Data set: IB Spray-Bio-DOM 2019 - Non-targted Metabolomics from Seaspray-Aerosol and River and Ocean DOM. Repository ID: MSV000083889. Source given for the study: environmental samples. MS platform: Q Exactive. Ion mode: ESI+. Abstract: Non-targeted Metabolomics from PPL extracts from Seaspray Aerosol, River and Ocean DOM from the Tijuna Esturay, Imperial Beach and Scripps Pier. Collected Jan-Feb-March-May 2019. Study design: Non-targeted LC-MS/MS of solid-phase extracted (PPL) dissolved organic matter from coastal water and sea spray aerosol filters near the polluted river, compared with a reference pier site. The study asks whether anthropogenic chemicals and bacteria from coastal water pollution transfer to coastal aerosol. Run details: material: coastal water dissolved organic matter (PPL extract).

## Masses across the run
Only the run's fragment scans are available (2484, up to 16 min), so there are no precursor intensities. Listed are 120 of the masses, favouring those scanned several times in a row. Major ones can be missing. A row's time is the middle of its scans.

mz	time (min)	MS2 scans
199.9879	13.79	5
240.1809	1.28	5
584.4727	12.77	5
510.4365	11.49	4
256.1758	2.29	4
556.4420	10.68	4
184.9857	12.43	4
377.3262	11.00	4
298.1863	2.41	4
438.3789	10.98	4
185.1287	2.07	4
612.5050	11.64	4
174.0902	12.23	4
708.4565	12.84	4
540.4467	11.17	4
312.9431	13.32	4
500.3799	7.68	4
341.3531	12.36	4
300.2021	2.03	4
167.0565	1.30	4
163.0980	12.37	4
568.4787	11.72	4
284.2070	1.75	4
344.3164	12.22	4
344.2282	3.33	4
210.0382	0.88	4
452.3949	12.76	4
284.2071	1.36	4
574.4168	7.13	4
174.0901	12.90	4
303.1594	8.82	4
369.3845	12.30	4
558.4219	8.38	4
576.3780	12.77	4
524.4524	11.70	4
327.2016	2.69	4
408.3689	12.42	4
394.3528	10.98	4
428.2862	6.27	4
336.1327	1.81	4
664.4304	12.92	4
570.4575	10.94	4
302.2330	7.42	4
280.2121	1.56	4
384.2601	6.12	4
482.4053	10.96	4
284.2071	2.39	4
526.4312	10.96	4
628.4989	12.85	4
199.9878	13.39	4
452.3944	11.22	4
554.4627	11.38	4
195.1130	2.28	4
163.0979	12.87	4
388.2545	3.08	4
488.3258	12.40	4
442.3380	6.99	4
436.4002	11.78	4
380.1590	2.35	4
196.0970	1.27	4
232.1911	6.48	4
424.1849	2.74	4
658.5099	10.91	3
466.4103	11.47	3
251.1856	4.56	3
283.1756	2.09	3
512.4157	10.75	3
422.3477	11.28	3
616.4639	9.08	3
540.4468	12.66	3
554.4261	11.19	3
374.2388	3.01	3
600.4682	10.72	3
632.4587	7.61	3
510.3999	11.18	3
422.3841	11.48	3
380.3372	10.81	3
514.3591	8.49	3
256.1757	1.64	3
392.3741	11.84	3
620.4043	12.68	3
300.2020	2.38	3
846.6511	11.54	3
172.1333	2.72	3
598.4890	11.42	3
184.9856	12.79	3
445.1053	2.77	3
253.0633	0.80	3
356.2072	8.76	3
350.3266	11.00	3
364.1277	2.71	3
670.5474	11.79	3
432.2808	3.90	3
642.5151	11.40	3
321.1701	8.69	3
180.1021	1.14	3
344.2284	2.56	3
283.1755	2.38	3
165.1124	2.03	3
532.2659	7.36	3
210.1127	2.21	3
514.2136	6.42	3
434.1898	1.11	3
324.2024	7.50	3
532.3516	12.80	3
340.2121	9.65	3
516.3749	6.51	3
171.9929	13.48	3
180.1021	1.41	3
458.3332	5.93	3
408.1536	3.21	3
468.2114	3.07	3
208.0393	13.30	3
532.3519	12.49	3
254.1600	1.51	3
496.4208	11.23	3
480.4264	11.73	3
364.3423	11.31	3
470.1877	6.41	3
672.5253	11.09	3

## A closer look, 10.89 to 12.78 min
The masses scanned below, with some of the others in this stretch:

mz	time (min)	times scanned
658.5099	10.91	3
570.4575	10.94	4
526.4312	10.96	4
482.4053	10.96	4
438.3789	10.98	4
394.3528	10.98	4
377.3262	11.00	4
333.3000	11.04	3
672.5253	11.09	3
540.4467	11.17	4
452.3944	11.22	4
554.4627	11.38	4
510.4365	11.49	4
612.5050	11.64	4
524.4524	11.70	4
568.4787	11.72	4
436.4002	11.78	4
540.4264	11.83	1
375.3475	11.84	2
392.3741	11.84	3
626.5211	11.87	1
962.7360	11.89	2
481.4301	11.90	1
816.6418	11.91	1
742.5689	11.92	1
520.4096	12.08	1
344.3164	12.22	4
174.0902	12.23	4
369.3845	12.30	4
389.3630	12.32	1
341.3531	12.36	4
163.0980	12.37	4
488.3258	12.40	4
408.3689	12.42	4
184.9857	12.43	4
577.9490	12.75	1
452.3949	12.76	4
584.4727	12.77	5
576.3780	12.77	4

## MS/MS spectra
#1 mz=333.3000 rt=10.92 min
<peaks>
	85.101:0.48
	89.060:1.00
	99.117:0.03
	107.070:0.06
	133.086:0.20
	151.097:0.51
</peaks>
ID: Ion formula C19H41O4+; adduct and structure open. Confidence 1.00.
Annotated peaks:
- 85.101 C6H13+
- 107.070 C4H11O3+
- 151.097 C6H15O4+

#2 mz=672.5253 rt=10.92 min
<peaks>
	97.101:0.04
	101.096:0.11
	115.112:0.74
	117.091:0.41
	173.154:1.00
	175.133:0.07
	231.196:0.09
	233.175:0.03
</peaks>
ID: Likely formula C34H70O11 ([M+NH4]+, ion C34H74NO11+). Confidence 0.95.
Annotated peaks:
- 97.101 C7H13+
- 101.096 C6H13O+
- 115.112 C7H15O+
- 117.091 C6H13O2+
- 173.154 C10H21O2+
- 175.133 C9H19O3+
- 231.196 C13H27O3+
Ranked candidates for C34H70O11 [M+NH4]+:
- CCCCOC(C)COC(C)COC(C)COC(C)COC(C)COC(C)COC(C)COC(C)COC(C)COC(C)CO: 0.15
- CCCCOCC(C)OCC(C)OCC(C)OCC(C)OCC(C)OCC(C)OCC(C)OCC(C)OCC(C)OCC(C)O (in silico): 0.12
- none of these: 0.73

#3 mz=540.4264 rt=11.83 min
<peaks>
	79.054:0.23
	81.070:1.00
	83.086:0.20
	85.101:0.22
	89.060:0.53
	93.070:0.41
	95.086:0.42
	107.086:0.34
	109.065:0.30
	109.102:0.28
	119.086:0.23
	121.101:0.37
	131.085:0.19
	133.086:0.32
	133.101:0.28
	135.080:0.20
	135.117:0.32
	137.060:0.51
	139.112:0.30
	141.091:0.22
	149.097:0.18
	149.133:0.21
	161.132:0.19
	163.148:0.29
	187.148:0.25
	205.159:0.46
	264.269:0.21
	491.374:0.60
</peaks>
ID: Ion formula probably C31H58NO6+. This spectrum alone may not be enough to confirm it. Confidence 0.61.
Annotated peaks:
- 79.054 C6H7+
- 81.070 C6H9+
- 83.086 C6H11+
- 85.101 C6H13+
- 93.070 C7H9+
- 95.086 C7H11+
- 107.086 C8H11+
- 109.065 C7H9O+
- 109.102 C8H13+
- 119.086 C9H11+
- 121.101 C9H13+
- 131.085 C10H11+
- 135.080 C9H11O+
- 135.117 C10H15+
- 137.060 C8H9O2+
- 139.112 C9H15O+
- 141.091 C8H13O2+
- 149.097 C10H13O+
- 149.133 C11H17+
- 161.132 C12H17+
- 163.148 C12H19+
- 187.148 C14H19+
- 205.159 C14H21O+
- 264.269 C18H34N+
- 491.374 C30H51O5+

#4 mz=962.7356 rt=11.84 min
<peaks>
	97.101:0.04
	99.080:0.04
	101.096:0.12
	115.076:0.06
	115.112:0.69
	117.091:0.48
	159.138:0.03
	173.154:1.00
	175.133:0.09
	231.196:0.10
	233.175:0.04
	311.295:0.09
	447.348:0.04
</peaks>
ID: Ion formula probably C49H104NO16+. Confidence 0.50.
Annotated peaks:
- 97.101 C7H13+
- 101.096 C6H13O+
- 115.076 C6H11O2+
- 115.112 C7H15O+
- 117.091 C6H13O2+
- 173.154 C10H21O2+
- 175.133 C9H19O3+
- 231.196 C13H27O3+
- 311.295 C20H39O2+
Ranked candidates for C49H100O16 [M+NH4]+:
- CCCCOCC(C)OCC(C)OCC(C)OCC(C)OCC(C)OCC(C)OCC(C)OCC(C)OCC(C)OCC(C)OCC(C)OCC(C)OCC(C)OCC(C)OCC(C)O (in silico): 0.13
- none of these: 0.87

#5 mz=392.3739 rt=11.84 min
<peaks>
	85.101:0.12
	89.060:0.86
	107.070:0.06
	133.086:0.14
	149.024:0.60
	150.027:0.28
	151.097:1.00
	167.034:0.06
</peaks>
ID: [M+NH4]+ of C22H46O4; probably 2-[2-(2-hexadecoxyethoxy)ethoxy]ethanol, CCCCCCCCCCCCCCCCOCCOCCOCCO or a near isomer. Confidence 0.72.
Annotated peaks:
- 85.101 C6H13+
- 107.070 C4H11O3+
- 151.097 C6H15O4+

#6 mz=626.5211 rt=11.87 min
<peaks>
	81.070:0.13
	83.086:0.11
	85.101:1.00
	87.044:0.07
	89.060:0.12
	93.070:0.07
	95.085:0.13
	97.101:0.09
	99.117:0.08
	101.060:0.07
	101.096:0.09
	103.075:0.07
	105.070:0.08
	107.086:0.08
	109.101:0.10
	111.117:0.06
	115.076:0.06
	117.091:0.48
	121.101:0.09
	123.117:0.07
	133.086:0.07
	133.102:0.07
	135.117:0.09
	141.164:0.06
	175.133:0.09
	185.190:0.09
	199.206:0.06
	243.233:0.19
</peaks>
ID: Likely formula C33H68O9 ([M+NH4]+, ion C33H72NO9+). This scan alone may not settle the call. Confidence 0.81.
Annotated peaks:
- 81.070 C6H9+
- 83.086 C6H11+
- 85.101 C6H13+
- 87.044 C4H7O2+
- 93.070 C7H9+
- 95.085 C7H11+
- 97.101 C7H13+
- 99.117 C7H15+
- 101.060 C5H9O2+
- 101.096 C6H13O+
- 103.075 C5H11O2+
- 105.070 C8H9+
- 107.086 C8H11+
- 109.101 C8H13+
- 111.117 C8H15+
- 115.076 C6H11O2+
- 117.091 C6H13O2+
- 121.101 C9H13+
- 123.117 C9H15+
- 135.117 C10H15+
- 141.164 C10H21+
- 175.133 C9H19O3+
- 185.190 C12H25O+
- 199.206 C13H27O+
- 243.233 C15H31O2+

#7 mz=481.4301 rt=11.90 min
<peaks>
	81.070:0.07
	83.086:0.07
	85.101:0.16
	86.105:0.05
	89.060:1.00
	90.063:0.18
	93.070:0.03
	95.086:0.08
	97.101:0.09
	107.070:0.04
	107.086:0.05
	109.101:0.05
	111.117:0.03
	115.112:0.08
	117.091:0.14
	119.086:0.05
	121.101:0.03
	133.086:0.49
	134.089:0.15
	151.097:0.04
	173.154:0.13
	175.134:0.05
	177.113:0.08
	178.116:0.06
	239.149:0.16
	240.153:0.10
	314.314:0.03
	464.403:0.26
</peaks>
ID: Mass differences fit NH3 to 464.403. Fragments with one fitting formula: 173.154 C10H21O2+, 117.091 C6H13O2+, 115.112 C7H15O+, 97.101 C7H13+, 95.086 C7H11+, 89.060 C4H9O2+, 85.101 C6H13+, 83.086 C6H11+, 81.070 C6H9+. Possible markers: 89.060 (polyethylene glycol unit).

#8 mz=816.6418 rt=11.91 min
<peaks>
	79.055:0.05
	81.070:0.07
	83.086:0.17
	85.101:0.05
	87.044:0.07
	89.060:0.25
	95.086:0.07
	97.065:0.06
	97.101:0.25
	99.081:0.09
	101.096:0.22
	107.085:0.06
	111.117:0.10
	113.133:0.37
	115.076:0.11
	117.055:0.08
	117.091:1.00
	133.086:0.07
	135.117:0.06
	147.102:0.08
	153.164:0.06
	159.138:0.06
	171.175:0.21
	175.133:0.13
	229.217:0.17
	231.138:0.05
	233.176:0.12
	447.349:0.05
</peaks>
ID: Likely formula C42H86O13 ([M+NH4]+, ion C42H90NO13+). Confidence 0.78.
Annotated peaks:
- 79.055 C6H7+
- 81.070 C6H9+
- 83.086 C6H11+
- 85.101 C6H13+
- 87.044 C4H7O2+
- 89.060 C4H9O2+
- 95.086 C7H11+
- 97.065 C6H9O+
- 97.101 C7H13+
- 99.081 C6H11O+
- 101.096 C6H13O+
- 107.085 C8H11+
- 111.117 C8H15+
- 113.133 C8H17+
- 115.076 C6H11O2+
- 117.055 C5H9O3+
- 117.091 C6H13O2+
- 135.117 C10H15+
- 147.102 C7H15O3+
- 153.164 C11H21+
- 159.138 C9H19O2+
- 171.175 C11H23O+
- 175.133 C9H19O3+
- 229.217 C14H29O2+
- 231.138 C15H19O2+
- 233.176 C12H25O4+
- 447.349 C28H47O4+
Ranked candidates for C42H86O13 [M+NH4]+:
- CCCCCCCCOCC(C)OCC(C)OCC(C)OCC(C)OCC(C)OCC(C)OCC(C)OCC(C)OCC(C)OCC(C)OCCOCCO (in silico): 0.10
- none of these: 0.90

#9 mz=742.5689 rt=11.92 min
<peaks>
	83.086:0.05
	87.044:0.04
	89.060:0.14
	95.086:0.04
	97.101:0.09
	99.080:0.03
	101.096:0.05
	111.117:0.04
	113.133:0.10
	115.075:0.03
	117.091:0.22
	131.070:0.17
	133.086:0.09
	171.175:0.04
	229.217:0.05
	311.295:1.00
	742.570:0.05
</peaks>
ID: Candidate ion formulas, none certain: C38H80NO12+, score 0.23. Fragments with one fitting formula: 131.070 C6H11O3+, 117.091 C6H13O2+, 113.133 C8H17+, 97.101 C7H13+, 89.060 C4H9O2+.

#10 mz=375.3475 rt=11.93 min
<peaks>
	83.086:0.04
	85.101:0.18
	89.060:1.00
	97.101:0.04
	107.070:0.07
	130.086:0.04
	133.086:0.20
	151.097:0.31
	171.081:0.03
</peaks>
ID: Elutes with scan 5, and the two masses fit one molecule, C22H46O4, as [M+NH4]+ there and [M+H]+ here. [M+H]+ of C22H46O4; probably 2-[2-(2-hexadecoxyethoxy)ethoxy]ethanol, CCCCCCCCCCCCCCCCOCCOCCOCCO or a near isomer. Confidence 0.70.
Annotated peaks:
- 83.086 C6H11+
- 85.101 C6H13+
- 107.070 C4H11O3+
- 151.097 C6H15O4+

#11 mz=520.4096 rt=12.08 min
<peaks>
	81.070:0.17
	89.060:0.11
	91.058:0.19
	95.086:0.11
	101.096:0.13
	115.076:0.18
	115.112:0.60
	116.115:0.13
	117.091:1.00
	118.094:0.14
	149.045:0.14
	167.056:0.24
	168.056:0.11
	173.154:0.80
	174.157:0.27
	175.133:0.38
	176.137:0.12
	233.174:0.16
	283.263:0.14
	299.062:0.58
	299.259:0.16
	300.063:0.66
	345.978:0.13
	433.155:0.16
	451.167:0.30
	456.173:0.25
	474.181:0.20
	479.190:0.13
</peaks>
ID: Fragments with one fitting formula: 173.154 C10H21O2+, 149.045 C5H9O5+, 117.091 C6H13O2+, 115.112 C7H15O+, 115.076 C6H11O2+, 101.096 C6H13O+, 95.086 C7H11+, 89.060 C4H9O2+, 81.070 C6H9+.

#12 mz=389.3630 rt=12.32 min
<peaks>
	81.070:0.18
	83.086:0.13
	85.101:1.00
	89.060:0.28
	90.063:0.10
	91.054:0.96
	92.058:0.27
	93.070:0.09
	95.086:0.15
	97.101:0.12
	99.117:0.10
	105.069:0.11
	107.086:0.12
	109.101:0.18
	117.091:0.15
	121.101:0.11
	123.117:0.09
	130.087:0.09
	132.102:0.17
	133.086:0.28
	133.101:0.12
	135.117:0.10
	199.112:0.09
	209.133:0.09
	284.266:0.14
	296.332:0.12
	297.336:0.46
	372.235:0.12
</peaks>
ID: Likely formula C23H48O4 ([M+H]+, ion C23H49O4+). This scan alone may not settle the call. Confidence 0.87.
Annotated peaks:
- 81.070 C6H9+
- 83.086 C6H11+
- 85.101 C6H13+
- 91.054 C7H7+
- 93.070 C7H9+
- 95.086 C7H11+
- 97.101 C7H13+
- 99.117 C7H15+
- 105.069 C8H9+
- 107.086 C8H11+
- 109.101 C8H13+
- 117.091 C6H13O2+
- 121.101 C9H13+
- 123.117 C9H15+
- 135.117 C10H15+
Ranked candidates for C23H48O4 [M+H]+:
- 2-[2-(2-heptadecoxyethoxy)ethoxy]ethanol, CCCCCCCCCCCCCCCCCOCCOCCOCCO: 0.21
- none of these: 0.79

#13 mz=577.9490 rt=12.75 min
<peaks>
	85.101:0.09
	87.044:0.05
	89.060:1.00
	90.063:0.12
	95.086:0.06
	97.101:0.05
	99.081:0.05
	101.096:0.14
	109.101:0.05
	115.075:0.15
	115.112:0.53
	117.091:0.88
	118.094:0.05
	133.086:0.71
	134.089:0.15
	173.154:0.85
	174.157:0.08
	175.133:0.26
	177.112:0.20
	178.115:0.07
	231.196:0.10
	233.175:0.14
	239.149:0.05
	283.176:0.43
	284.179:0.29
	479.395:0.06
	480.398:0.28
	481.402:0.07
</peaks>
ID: Fragments with one fitting formula: 173.154 C10H21O2+, 117.091 C6H13O2+, 115.112 C7H15O+, 115.075 C6H11O2+, 109.101 C8H13+, 101.096 C6H13O+, 95.086 C7H11+, 89.060 C4H9O2+, 85.101 C6H13+. Possible markers: 89.060 (polyethylene glycol unit).

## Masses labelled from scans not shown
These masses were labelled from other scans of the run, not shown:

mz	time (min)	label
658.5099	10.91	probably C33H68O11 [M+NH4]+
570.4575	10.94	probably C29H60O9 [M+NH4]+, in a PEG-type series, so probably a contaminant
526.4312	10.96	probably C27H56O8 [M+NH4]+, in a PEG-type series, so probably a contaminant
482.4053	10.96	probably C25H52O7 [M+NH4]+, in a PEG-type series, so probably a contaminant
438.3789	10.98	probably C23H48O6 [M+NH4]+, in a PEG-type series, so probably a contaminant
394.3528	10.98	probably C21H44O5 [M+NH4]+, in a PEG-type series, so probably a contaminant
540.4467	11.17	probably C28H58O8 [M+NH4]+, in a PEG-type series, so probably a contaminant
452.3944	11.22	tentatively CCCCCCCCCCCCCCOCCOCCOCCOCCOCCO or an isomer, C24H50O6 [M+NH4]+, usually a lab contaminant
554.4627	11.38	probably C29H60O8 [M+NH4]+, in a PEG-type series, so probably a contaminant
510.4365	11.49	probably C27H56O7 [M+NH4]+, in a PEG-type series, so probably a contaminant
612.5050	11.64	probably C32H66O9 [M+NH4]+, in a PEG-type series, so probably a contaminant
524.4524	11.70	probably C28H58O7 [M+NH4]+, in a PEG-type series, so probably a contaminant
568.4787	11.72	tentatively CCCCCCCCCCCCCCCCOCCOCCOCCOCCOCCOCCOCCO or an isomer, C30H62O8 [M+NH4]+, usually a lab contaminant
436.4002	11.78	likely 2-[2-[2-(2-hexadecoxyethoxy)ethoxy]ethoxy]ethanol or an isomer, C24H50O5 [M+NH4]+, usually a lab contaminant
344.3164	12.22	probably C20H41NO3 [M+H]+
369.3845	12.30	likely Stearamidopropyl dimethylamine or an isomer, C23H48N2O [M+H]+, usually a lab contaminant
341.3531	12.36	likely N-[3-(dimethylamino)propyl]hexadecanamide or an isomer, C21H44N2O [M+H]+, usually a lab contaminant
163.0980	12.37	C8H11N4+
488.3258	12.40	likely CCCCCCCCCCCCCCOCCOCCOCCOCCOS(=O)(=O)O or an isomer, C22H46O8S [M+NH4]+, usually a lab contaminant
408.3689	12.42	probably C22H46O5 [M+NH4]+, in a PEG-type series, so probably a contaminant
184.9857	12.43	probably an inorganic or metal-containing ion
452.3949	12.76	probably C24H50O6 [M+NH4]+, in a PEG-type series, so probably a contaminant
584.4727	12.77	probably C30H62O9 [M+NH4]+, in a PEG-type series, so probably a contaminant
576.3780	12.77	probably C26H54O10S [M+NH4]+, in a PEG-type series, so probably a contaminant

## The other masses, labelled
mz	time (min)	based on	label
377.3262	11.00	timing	probably [M+H]+ of the molecule that gives 394.3528 (C21H44O5), in a PEG-type series, so probably a contaminant
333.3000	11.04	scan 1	C19H41O4+, in a PEG-type series, so probably a contaminant
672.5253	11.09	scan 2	probably C34H70O11 [M+NH4]+, in a PEG-type series, so probably a contaminant
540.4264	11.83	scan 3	tentatively C31H58NO6+
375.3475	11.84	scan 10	likely 2-[2-(2-hexadecoxyethoxy)ethoxy]ethanol or an isomer, C22H46O4 [M+H]+, usually a lab contaminant
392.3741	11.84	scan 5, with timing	probably [M+NH4]+ of the molecule that gives 375.3475 (likely 2-[2-(2-hexadecoxyethoxy)ethoxy]ethanol or an isomer), usually a lab contaminant
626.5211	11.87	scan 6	probably C33H68O9 [M+NH4]+
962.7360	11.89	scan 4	tentatively C49H104NO16+
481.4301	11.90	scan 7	unknown
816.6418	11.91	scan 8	probably C42H86O13 [M+NH4]+, in a PEG-type series, so probably a contaminant
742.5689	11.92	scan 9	unknown
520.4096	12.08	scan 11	unknown
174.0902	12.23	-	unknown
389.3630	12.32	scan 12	probably C23H48O4 [M+H]+
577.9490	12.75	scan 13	unknown

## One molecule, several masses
- At 10.98 min, 2 masses probably come from one molecule, C21H44O5, in a PEG-type series, so probably a contaminant: 394.3528 [M+NH4]+ and 377.3262 [M+H]+.
- At 11.84 min, 2 masses probably come from one molecule, likely 2-[2-(2-hexadecoxyethoxy)ethoxy]ethanol or an isomer (C22H46O4), usually a lab contaminant: 375.3475 [M+H]+ and 392.3741 [M+NH4]+.